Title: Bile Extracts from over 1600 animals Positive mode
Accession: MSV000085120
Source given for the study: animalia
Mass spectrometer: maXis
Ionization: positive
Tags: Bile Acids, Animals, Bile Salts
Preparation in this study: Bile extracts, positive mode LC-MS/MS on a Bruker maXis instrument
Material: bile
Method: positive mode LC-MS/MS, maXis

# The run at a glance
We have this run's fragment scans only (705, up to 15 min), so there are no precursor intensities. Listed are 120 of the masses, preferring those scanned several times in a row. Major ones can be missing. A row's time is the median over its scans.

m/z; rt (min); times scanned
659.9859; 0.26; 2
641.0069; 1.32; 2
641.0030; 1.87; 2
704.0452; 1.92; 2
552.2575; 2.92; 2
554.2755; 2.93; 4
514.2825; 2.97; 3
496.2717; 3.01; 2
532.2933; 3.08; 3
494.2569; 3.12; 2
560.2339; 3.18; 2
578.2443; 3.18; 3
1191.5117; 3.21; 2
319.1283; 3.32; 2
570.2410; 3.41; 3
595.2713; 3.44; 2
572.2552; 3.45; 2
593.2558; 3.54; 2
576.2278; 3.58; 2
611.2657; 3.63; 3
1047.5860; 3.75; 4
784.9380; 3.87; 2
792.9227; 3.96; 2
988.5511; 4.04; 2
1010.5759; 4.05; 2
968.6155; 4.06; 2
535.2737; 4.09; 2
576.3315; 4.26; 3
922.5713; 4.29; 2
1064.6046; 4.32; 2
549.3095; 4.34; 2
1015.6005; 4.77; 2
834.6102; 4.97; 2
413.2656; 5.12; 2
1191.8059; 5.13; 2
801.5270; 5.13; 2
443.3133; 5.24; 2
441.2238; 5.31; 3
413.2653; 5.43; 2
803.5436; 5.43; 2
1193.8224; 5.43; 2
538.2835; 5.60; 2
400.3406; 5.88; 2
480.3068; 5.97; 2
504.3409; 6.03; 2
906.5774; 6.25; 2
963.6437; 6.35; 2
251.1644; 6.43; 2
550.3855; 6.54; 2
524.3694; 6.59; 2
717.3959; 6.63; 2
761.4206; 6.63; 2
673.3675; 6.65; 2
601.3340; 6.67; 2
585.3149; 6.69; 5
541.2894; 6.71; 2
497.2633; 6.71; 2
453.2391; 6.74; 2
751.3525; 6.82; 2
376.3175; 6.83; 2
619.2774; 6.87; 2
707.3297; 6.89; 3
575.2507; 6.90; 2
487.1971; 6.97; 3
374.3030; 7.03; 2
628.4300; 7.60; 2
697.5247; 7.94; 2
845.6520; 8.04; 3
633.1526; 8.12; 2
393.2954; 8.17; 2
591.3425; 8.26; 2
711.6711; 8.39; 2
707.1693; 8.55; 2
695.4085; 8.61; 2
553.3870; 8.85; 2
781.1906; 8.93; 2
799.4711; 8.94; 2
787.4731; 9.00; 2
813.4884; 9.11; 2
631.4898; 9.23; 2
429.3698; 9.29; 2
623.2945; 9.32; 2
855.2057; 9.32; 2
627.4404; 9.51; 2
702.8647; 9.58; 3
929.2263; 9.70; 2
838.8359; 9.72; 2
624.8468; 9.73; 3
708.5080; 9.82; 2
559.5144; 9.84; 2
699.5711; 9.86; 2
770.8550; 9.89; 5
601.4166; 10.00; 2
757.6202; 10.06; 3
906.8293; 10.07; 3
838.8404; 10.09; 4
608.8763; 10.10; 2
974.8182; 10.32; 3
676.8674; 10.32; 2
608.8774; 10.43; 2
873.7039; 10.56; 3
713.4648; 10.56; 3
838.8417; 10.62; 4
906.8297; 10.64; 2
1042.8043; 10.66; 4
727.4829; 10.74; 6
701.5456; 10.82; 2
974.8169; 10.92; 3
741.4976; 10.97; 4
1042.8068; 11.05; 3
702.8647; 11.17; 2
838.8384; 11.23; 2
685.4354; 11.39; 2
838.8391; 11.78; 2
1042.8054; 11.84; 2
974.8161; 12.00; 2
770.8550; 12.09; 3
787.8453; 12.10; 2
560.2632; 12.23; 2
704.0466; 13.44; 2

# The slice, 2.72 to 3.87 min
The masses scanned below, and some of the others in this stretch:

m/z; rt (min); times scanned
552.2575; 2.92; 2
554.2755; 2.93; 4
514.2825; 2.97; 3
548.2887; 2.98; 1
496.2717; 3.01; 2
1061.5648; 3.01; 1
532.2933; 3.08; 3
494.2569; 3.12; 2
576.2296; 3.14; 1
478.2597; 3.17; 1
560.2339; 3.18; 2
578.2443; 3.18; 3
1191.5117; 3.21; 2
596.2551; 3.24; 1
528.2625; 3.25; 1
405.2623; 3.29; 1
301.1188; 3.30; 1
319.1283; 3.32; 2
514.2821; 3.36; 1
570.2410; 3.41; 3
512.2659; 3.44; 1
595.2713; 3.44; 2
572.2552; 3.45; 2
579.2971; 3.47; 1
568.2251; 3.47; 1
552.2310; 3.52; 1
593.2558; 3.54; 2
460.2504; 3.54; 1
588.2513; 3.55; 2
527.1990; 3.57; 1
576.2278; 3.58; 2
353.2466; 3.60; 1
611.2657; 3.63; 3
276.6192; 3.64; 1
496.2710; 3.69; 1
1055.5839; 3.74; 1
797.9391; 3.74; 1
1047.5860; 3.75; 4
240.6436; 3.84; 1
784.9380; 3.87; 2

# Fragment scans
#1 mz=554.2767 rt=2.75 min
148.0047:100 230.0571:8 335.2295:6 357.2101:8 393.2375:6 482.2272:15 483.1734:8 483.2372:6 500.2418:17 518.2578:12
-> Ion formula probably C26H45NNaO8S+.

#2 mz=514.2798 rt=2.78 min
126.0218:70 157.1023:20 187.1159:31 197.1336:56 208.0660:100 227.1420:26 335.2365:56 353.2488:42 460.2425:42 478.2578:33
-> Likely formula C26H43NO7S ([M+H]+, ion C26H44NO7S+). Class: Steroids and steroid derivatives.
Structure candidates for C26H43NO7S [M+H]+, most likely first: 7-oxo-taurodeoxycholate, CC(CCC(=O)NCCS(=O)(=O)O)C1CCC2C3C(=O)CC4CC(O)CCC4(C)C3CC(O)C12C, p=0.23; none of these, p=0.77
Peak assignments: 126.0218 = C2H8NO3S+; 157.1023 = C12H13+; 187.1159 = C10H19OS+; 197.1336 = C15H17+; 208.0660 = C7H14NO4S+; 353.2488 = C24H33O2+; 460.2425 = C22H38NO7S+

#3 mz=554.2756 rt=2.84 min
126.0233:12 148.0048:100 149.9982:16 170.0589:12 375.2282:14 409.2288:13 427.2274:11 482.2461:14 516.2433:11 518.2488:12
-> Ion formula probably C26H45NNaO8S+.
Peak assignments: 126.0233 = C2H8NO3S+; 170.0589 = C9H9NNaO+; 409.2288 = C19H37O7S+

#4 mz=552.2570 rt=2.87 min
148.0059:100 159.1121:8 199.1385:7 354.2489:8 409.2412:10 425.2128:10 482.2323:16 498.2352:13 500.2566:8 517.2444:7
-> Likely formula C26H43NO8S ([M+Na]+, ion C26H43NNaO8S+). A better scan would help confirm this.
Structure candidates for C26H43NO8S [M+Na]+, most likely first: CC(C=CC(=O)NCCS(=O)(=O)O)C1CCC2C3C(O)C(O)C4CC(O)CCC4(C)C3CC(O)C12C, p=0.13; CC(CCC(=O)NCCS(=O)(=O)O)C1CCC2C3C(OO)C=C4CC(O)CCC4(C)C3CC(O)C12C (in silico), p=0.07; none of these, p=0.80
Peak assignments: 148.0059 = C2H7NNaO3S+; 482.2323 = C23H39NaO7S+•

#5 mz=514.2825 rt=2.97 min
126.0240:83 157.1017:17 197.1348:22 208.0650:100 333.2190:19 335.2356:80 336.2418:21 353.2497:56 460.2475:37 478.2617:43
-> The ion is C26H44NO7S+. A better scan would help confirm this.

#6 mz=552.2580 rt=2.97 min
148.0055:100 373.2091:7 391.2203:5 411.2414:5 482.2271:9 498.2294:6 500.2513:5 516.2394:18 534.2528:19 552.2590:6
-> Likely formula C26H43NO8S ([M+Na]+, ion C26H43NNaO8S+). Class: Steroids and steroid derivatives.
Structure candidates for C26H43NO8S [M+Na]+, most likely first: CC(C=CC(=O)NCCS(=O)(=O)O)C1CCC2C3C(O)C(O)C4CC(O)CCC4(C)C3CC(O)C12C, p=0.18; CC(CCC(=O)NCCS(=O)(=O)O)C1CCC2C3C(OO)C=C4CC(O)CCC4(C)C3CC(O)C12C (in silico), p=0.10; none of these, p=0.72
Peak assignments: 148.0055 = C2H7NNaO3S+; 482.2271 = C24H36NO7S+; 534.2528 = C26H41NNaO7S+; 552.2590 = precursor

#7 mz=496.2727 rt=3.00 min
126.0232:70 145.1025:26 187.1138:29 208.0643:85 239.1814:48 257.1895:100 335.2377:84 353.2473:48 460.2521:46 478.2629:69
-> The ion is C26H42NO6S+.
Peak assignments: 126.0232 = C2H8NO3S+; 145.1025 = C11H13+; 187.1138 = C13H15O+; 208.0643 = C7H14NO4S+; 239.1814 = C18H23+; 335.2377 = C24H31O+; 353.2473 = C24H33O2+; 460.2521 = C26H38NO4S+; 478.2629 = C26H40NO5S+

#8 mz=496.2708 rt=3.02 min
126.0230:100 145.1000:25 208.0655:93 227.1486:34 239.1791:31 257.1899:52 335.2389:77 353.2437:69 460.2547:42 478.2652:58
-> The ion is C26H42NO6S+.
Peak assignments: 126.0230 = C2H8NO3S+; 208.0655 = C7H14NO4S+; 227.1486 = C13H23OS+; 257.1899 = C18H25O+; 335.2389 = C24H31O+; 460.2547 = C26H38NO4S+; 478.2652 = C26H40NO5S+

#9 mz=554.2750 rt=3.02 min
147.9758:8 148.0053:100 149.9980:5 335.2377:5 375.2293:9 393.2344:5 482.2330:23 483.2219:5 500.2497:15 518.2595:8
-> Likely formula C26H45NO8S ([M+Na]+, ion C26H45NNaO8S+).
Structure candidates for C26H45NO8S [M+Na]+, most likely first: CC(CCC(=O)NCCS(=O)(=O)O)C1CCC2C3C(O)CC4C(O)C(O)CCC4(C)C3CC(O)C12C, p=0.10; CC(CCC(=O)NCCS(=O)(=O)O)C1CCC2(O)C3C(O)CC4CC(O)CC(O)C4(C)C3CCC12C, p=0.05; none of these, p=0.85
Peak assignments: 148.0053 = C2H7NNaO3S+; 393.2344 = C19H37O6S+; 482.2330 = C23H39NaO7S+•

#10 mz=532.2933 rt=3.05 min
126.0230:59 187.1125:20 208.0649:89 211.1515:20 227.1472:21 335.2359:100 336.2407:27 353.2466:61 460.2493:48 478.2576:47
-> Likely formula C26H45NO8S ([M+H]+, ion C26H46NO8S+). Class: Steroids and steroid derivatives.
Structure candidates for C26H45NO8S [M+H]+, most likely first: CC(CCC(=O)NCCS(=O)(=O)O)C1CCC2C3C(O)CC4C(O)C(O)CCC4(C)C3CC(O)C12C, p=0.05; CC(CCC(=O)NCCS(=O)(=O)O)C1CCC2C3C(O)C(O)C4CC(O)CCC4(C)C3CC(O)C12C (in silico), p=0.04; CC(CCC(=O)NCCS(=O)(=O)O)C1CCC2(O)C3C(O)CC4CC(O)CC(O)C4(C)C3CCC12C, p=0.04; none of these, p=0.87
Peak assignments: 126.0230 = C2H8NO3S+; 187.1125 = C13H15O+; 208.0649 = C7H14NO4S+; 211.1515 = C13H23S+; 227.1472 = C13H23OS+; 460.2493 = C23H40O7S+•

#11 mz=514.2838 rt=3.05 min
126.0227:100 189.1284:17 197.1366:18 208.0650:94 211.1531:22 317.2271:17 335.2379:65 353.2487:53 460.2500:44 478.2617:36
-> Likely formula C26H43NO7S ([M+H]+, ion C26H44NO7S+). Class: Steroids and steroid derivatives.
Structure candidates for C26H43NO7S [M+H]+, most likely first: CC(CCC(=O)NCCS(=O)(=O)O)C1C(O)CC2C3C(O)CC4CC(=O)CCC4(C)C3CCC21C (in silico), p=0.13; 7-oxo-taurodeoxycholate, CC(CCC(=O)NCCS(=O)(=O)O)C1CCC2C3C(=O)CC4CC(O)CCC4(C)C3CC(O)C12C, p=0.09; none of these, p=0.78
Peak assignments: 126.0227 = C2H8NO3S+; 189.1284 = C13H17O+; 197.1366 = C12H21S+; 208.0650 = C7H14NO4S+; 211.1531 = C13H23S+; 317.2271 = C24H29+; 335.2379 = C24H31O+; 353.2487 = C24H33O2+; 460.2500 = C23H40O7S+•

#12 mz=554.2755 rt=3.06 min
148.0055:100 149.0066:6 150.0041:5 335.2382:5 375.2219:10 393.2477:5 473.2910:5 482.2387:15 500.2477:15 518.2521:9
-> Likely formula C26H45NO8S ([M+Na]+, ion C26H45NNaO8S+). Class: Steroids and steroid derivatives.
Structure candidates for C26H45NO8S [M+Na]+, most likely first: CC(CCC(=O)NCCS(=O)(=O)O)C1CCC2C3C(O)CC4C(O)C(O)CCC4(C)C3CC(O)C12C, p=0.08; CC(CCC(=O)NCCS(=O)(=O)O)C1CCC2(O)C3C(O)CC4CC(O)CC(O)C4(C)C3CCC12C, p=0.05; none of these, p=0.87
Peak assignments: 148.0055 = C2H7NNaO3S+; 150.0041 = C3H4NO6+; 473.2910 = C26H42NaO6+

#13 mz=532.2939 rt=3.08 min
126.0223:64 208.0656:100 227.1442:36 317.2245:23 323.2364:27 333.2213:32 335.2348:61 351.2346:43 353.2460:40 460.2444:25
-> Likely formula C26H45NO8S ([M+H]+, ion C26H46NO8S+). Class: Steroids and steroid derivatives.
Structure candidates for C26H45NO8S [M+H]+, most likely first: CC(CCC(=O)NCCS(=O)(=O)O)C1CCC2C3C(O)CC4C(O)C(O)CCC4(C)C3CC(O)C12C, p=0.08; CC(CCC(=O)NCCS(=O)(=O)O)C1C(O)CC2C3C(O)C(O)C4CC(O)CCC4(C)C3CCC21C (in silico), p=0.05; CC(CCC(=O)NCCS(=O)(=O)O)C1CCC2(O)C3C(O)CC4CC(O)CC(O)C4(C)C3CCC12C, p=0.05; none of these, p=0.82
Peak assignments: 126.0223 = C2H8NO3S+; 208.0656 = C7H14NO4S+; 227.1442 = C16H19O+; 333.2213 = C24H29O+; 351.2346 = C24H31O2+

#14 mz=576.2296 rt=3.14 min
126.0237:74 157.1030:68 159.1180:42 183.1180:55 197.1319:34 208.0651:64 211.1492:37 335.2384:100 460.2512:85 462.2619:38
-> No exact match. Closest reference: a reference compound, CC(CCC(=O)NCCS(=O)(=O)O)C1CCC2C3C(O)CC4CC(OS(=O)(=O)O)CCC4(C)C3CCC12C ([M+H]+ 580.2609), shifted by -4.0313 (-H4). (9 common, 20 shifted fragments) Formula C26H41NO9S2, [M+H]+. The scaffold is a hypothesis.
Peak assignments: 126.0237 = C2H8NO3S+; 157.1030 = C12H13+; 159.1180 = C12H15+; 183.1180 = C14H15+; 208.0651 = C7H14NO4S+; 211.1492 = C16H19+; 335.2384 = C24H31O+

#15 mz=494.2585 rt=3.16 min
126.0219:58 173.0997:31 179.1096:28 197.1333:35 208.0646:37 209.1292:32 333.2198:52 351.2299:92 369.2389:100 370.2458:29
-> Ion formula probably C26H40NO6S+. A better scan would help confirm this.

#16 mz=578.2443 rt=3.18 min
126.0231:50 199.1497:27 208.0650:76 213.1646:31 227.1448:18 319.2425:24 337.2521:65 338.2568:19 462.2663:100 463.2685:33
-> [M+H-H2O]+ of C26H45NO10S2; a weak lead is 3-Sulfocholyltaurine, CC(CCC(=O)NCCS(=O)(=O)O)C1CCC2C3C(O)CC4CC(OS(=O)(=O)O)CCC4(C)C3CC(O)C12C or something close to it.
Structure candidates, most likely first: 3-Sulfocholyltaurine, CC(CCC(=O)NCCS(=O)(=O)O)C1CCC2C3C(O)CC4CC(OS(=O)(=O)O)CCC4(C)C3CC(O)C12C as [M+H-H2O]+, p=0.13; CC(CCC(=O)NCCS(=O)(=O)O)C1CCC2C3C(OS(=O)(=O)O)CC4CC(O)CCC4(C)C3CC(O)C12C as [M+H-H2O]+, p=0.07; CC(CCC(=O)NCCS(=O)(=O)O)C1CCC2C3C(O)C=C4CC(OS(=O)(=O)O)CCC4(C)C3CCC12C as [M+H]+, p=0.06; none of these, p=0.74
Peak assignments: 126.0231 = C2H8NO3S+; 199.1497 = C15H19+; 208.0650 = C7H14NO4S+; 213.1646 = C16H21+; 227.1448 = C16H19O+; 319.2425 = C24H31+

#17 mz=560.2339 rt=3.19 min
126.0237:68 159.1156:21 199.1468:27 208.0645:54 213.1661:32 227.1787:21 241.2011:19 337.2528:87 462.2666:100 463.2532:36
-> Elutes with scan 16, and the two masses fit one molecule, C26H45NO10S2, as [M+H-H2O]+ there and [M+H-2H2O]+ here. That would make the ion C26H42NO8S2+.
Peak assignments: 126.0237 = C2H8NO3S+; 208.0645 = C7H14NO4S+; 213.1661 = C16H21+; 241.2011 = C15H29S+; 337.2528 = C24H33O+; 463.2532 = C26H39O5S+

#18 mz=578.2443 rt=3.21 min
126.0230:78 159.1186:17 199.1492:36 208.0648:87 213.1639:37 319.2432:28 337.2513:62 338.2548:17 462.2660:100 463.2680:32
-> [M+H-H2O]+ of C26H45NO10S2; a weak lead is 3-Sulfocholyltaurine, CC(CCC(=O)NCCS(=O)(=O)O)C1CCC2C3C(O)CC4CC(OS(=O)(=O)O)CCC4(C)C3CC(O)C12C or something close to it.
Structure candidates, most likely first: 3-Sulfocholyltaurine, CC(CCC(=O)NCCS(=O)(=O)O)C1CCC2C3C(O)CC4CC(OS(=O)(=O)O)CCC4(C)C3CC(O)C12C as [M+H-H2O]+, p=0.38; CC(CCC(=O)NCCS(=O)(=O)O)C1CCC2C3C(O)C=C4CC(OS(=O)(=O)O)CCC4(C)C3CCC12C as [M+H]+, p=0.06; CC(CCC(=O)NCCS(=O)(=O)O)C1CCC2C3C(OS(=O)(=O)O)CC4CC(O)CCC4(C)C3CC(O)C12C as [M+H-H2O]+, p=0.05; none of these, p=0.51
Peak assignments: 126.0230 = C2H8NO3S+; 159.1186 = C12H15+; 199.1492 = C15H19+; 208.0648 = C7H14NO4S+; 213.1639 = C16H21+; 319.2432 = C24H31+

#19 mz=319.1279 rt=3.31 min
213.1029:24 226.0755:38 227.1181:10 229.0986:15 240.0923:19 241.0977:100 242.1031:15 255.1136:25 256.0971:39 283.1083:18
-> Likely formula C16H18N2O5 ([M+H]+, ion C16H19N2O5+).
Structure candidates for C16H18N2O5 [M+H]+, most likely first: C=CC1=C(C)C(O)(C=C2NC(=O)C(CCC(=O)O)=C2C)NC1=O, p=0.10; C=CC1=C(C)C(=O)NC1(O)C=C1NC(=O)C(CCC(=O)O)=C1C, p=0.08; C=CC1=C(C)C(=O)NC1=CC1(O)NC(=O)C(CCC(=O)O)=C1C, p=0.05; none of these, p=0.77
Peak assignments: 213.1029 = C13H13N2O+; 226.0755 = C13H10N2O2+•; 227.1181 = C14H15N2O+; 229.0986 = C13H13N2O2+; 240.0923 = C14H12N2O2+•; 241.0977 = C14H13N2O2+; 255.1136 = C15H15N2O2+; 256.0971 = C15H14NO3+; 283.1083 = C16H15N2O3+

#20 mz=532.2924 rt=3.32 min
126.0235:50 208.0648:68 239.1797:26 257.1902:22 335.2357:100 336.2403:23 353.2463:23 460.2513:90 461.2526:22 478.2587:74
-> Likely formula C26H45NO8S ([M+H]+, ion C26H46NO8S+).
Structure candidates for C26H45NO8S [M+H]+, most likely first: CC(CCC(=O)NCCS(=O)(=O)O)C1CCC2(O)C3C(O)CC4CC(O)CC(O)C4(C)C3CCC12C, p=0.04; CC(CCC(=O)NCCS(=O)(=O)O)C1CCC2C3C(O)C(O)C4CC(O)CCC4(C)C3CC(O)C12C (in silico), p=0.03; CC(CCC(=O)NCCS(=O)(=O)O)C1CCC2C3C(O)CC4CC(O)CC(O)C4(C)C3CC(O)C12C (in silico), p=0.03; none of these, p=0.90
Peak assignments: 126.0235 = C2H8NO3S+; 208.0648 = C7H14NO4S+; 239.1797 = C18H23+; 257.1902 = C18H25O+; 460.2513 = C23H40O7S+•

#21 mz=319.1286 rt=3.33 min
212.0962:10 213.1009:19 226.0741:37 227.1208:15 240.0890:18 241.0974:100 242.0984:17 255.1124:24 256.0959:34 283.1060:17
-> Likely formula C16H18N2O5 ([M+H]+, ion C16H19N2O5+).
Structure candidates for C16H18N2O5 [M+H]+, most likely first: C=CC1=C(C)C(O)(C=C2NC(=O)C(CCC(=O)O)=C2C)NC1=O, p=0.09; C=CC1=C(C)C(=O)NC1(O)C=C1NC(=O)C(CCC(=O)O)=C1C, p=0.08; C=CC1=C(C)C(=O)NC1=CC1(O)NC(=O)C(CCC(=O)O)=C1C, p=0.05; none of these, p=0.78
Peak assignments: 212.0962 = C13H12N2O+•; 213.1009 = C10H15NO4+•; 226.0741 = C13H10N2O2+•; 227.1208 = C14H15N2O+; 240.0890 = C11H14NO5+; 241.0974 = C14H13N2O2+; 255.1124 = C12H17NO5+•

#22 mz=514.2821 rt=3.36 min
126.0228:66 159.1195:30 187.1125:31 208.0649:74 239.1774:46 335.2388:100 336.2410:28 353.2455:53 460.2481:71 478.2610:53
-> Likely formula C26H43NO7S ([M+H]+, ion C26H44NO7S+).
Structure candidates for C26H43NO7S [M+H]+, most likely first: 7-oxo-taurodeoxycholate, CC(CCC(=O)NCCS(=O)(=O)O)C1CCC2C3C(=O)CC4CC(O)CCC4(C)C3CC(O)C12C, p=0.07; CC(CCC(=O)NCCS(=O)(=O)O)C1CCC2C3C(=O)C(O)C4CC(O)CCC4(C)C3CCC12C (in silico), p=0.05; none of these, p=0.88
Peak assignments: 126.0228 = C2H8NO3S+; 187.1125 = C13H15O+; 208.0649 = C7H14NO4S+; 335.2388 = C24H31O+

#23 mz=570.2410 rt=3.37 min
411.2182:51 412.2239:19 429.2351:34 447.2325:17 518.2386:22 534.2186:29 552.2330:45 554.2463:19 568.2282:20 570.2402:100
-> Precursor loses H2O to 552.2330. Formula candidates: C30H34F2N3O6+, score 0.17. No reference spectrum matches.

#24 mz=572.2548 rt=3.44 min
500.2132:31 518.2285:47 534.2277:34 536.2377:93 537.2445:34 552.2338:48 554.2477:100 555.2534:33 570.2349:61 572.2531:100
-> Precursor loses H2O to 554.2477, 2 H2O to 536.2377, 3 H2O to 518.2285. Formula: undetermined. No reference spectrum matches.

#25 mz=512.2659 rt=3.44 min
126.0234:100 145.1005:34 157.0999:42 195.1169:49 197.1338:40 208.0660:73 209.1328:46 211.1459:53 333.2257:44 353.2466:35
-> The ion is C26H42NO7S+.
Peak assignments: 126.0234 = C2H8NO3S+; 195.1169 = C15H15+; 197.1338 = C15H17+; 208.0660 = C7H14NO4S+; 209.1328 = C16H17+

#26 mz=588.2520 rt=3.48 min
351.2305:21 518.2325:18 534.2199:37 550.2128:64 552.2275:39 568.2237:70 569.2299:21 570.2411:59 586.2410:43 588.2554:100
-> C27H36FN7O5P+ fits the precursor's mass; [M+H]+ of C27H35FN7O5P. Structure not assigned.
Peak assignments: 552.2275 = C27H33N6O5P+•; 570.2411 = C27H34FN7O4P+; 588.2554 = precursor

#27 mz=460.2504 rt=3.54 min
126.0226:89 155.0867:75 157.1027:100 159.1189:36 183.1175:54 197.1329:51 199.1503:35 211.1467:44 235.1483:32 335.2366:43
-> Ion formula probably C26H38NO4S+. A better scan would help confirm this.
Peak assignments: 126.0226 = C2H8NO3S+; 155.0867 = C12H11+; 157.1027 = C12H13+; 159.1189 = C12H15+; 183.1175 = C14H15+; 197.1329 = C15H17+; 199.1503 = C15H19+; 235.1483 = C18H19+

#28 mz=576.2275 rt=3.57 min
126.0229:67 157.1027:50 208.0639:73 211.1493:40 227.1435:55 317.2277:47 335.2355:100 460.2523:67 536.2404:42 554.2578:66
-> Ion formula probably C26H42NO9S2+.
Structure candidates for C26H43NO10S2 [M+H-H2O]+, most likely first: CC(CCC(=O)NCCS(=O)(=O)O)C1C=CC2C3C(O)CC4CC(OS(=O)(=O)O)CCC4(C)C3CC(O)C12C (in silico), p=0.17; none of these, p=0.83
Peak assignments: 126.0229 = C2H8NO3S+; 157.1027 = C12H13+; 208.0639 = C7H14NO4S+; 211.1493 = C16H19+; 227.1435 = C16H19O+; 317.2277 = C24H29+; 460.2523 = C23H40O7S+•

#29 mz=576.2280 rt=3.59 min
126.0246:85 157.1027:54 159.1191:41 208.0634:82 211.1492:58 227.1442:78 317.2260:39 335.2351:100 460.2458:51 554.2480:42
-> Ion formula probably C26H42NO9S2+. Class: Steroids and steroid derivatives.
Structure candidates for C26H43NO10S2 [M+H-H2O]+, most likely first: CC(CCC(=O)NCCS(=O)(=O)O)C1C=CC2C3C(O)CC4CC(OS(=O)(=O)O)CCC4(C)C3CC(O)C12C (in silico), p=0.17; none of these, p=0.83
Peak assignments: 157.1027 = C12H13+; 211.1492 = C16H19+; 227.1442 = C16H19O+; 460.2458 = C26H36O7+•

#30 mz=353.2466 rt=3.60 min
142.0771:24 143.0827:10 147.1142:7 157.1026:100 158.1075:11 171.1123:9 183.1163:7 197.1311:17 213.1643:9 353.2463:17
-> Ion formula probably C24H33O2+.
Peak assignments: 157.1026 = C12H13+; 213.1643 = C16H21+; 353.2463 = precursor

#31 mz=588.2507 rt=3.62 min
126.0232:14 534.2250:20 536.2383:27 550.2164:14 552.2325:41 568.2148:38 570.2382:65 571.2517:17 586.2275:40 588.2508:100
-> Precursor loses 2 H2O to 552.2325, 3 H2O to 534.2250. Formula: undetermined. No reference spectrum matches.

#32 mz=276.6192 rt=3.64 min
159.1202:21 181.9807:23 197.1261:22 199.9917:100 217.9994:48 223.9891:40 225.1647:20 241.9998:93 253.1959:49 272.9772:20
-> Formula: undetermined. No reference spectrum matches.

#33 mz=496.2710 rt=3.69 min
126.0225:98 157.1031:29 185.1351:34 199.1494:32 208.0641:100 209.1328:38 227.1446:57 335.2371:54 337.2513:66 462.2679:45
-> Likely formula C26H43NO7S ([M+H-H2O]+, ion C26H42NO6S+).
Structure candidates, most likely first: CC(CCC(=O)NCCS(=O)(=O)O)C1CCC2C3=CCC4CC(O)CCC4(C)C3=CC(O)C21C as [M+H]+ (in silico), p=0.10; CC(CCC(=O)NCCS(=O)(=O)O)C1CCC2C3C(O)CC4CC(=O)CCC4(C)C3CC(O)C12C as [M+H-H2O]+, p=0.09; none of these, p=0.81
Peak assignments: 126.0225 = C2H8NO3S+; 157.1031 = C12H13+; 199.1494 = C15H19+; 208.0641 = C7H14NO4S+; 209.1328 = C16H17+; 227.1446 = C16H19O+; 335.2371 = C24H31O+

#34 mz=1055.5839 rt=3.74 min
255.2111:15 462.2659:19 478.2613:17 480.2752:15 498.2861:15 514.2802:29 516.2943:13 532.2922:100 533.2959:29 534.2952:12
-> Ion formula probably C52H90N2NaO14S2+. The selected precursor is its M+2 isotope peak.

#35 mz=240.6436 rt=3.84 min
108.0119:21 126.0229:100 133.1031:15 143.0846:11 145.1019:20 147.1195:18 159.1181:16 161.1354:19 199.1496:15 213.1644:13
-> Formula: undetermined. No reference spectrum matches.

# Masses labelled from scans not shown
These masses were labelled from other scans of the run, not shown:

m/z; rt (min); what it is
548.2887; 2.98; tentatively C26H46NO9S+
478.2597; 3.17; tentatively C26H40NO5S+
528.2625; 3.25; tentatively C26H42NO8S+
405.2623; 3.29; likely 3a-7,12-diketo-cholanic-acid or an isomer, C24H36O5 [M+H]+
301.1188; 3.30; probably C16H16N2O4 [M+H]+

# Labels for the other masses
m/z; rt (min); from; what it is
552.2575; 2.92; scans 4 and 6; probably C26H43NO8S [M+Na]+
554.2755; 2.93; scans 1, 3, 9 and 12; probably C26H45NO8S [M+Na]+
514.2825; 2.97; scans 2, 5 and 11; probably C26H43NO7S [M+H]+
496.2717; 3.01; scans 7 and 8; C26H42NO6S+
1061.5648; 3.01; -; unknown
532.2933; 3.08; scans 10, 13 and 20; probably C26H45NO8S [M+H]+
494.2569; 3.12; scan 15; tentatively C26H40NO6S+
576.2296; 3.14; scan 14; probably C26H41NO9S2 [M+H]+
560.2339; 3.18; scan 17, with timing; probably [M+H-2H2O]+ of the molecule that gives 578.2443 (tentatively 3-Sulfocholyltaurine or an isomer)
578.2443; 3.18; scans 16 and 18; tentatively 3-Sulfocholyltaurine or an isomer, C26H45NO10S2 [M+H-H2O]+
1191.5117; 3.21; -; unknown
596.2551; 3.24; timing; probably [M+H]+ of the molecule that gives 578.2443 (tentatively 3-Sulfocholyltaurine or an isomer)
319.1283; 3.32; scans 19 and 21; probably C16H18N2O5 [M+H]+
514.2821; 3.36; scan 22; probably C26H43NO7S [M+H]+
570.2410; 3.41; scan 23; unknown
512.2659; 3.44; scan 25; C26H42NO7S+
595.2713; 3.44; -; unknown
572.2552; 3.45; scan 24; unknown
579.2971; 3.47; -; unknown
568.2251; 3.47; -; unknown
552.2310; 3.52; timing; probably [M+H-2H2O]+ of the molecule that gives 588.2513 (C27H35FN7O5P)
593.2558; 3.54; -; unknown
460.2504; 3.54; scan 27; tentatively C26H38NO4S+
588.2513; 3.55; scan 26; probably C27H35FN7O5P [M+H]+
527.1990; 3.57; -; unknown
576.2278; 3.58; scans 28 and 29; tentatively C26H42NO9S2+
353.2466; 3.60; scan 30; tentatively C24H33O2+
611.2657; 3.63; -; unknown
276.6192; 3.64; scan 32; unknown
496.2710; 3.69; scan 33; probably C26H43NO7S [M+H-H2O]+
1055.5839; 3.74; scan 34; perhaps an isotope peak of C52H90N2NaO14S2+
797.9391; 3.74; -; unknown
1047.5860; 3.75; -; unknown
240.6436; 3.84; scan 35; unknown
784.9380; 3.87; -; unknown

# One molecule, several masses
- At 3.18 min, 3 masses probably come from one molecule, tentatively 3-Sulfocholyltaurine or an isomer (C26H45NO10S2): 578.2443 [M+H-H2O]+, 596.2551 [M+H]+ and 560.2339 [M+H-2H2O]+.
- At 3.55 min, 2 masses probably come from one molecule, C27H35FN7O5P: 588.2513 [M+H]+ and 552.2310 [M+H-2H2O]+.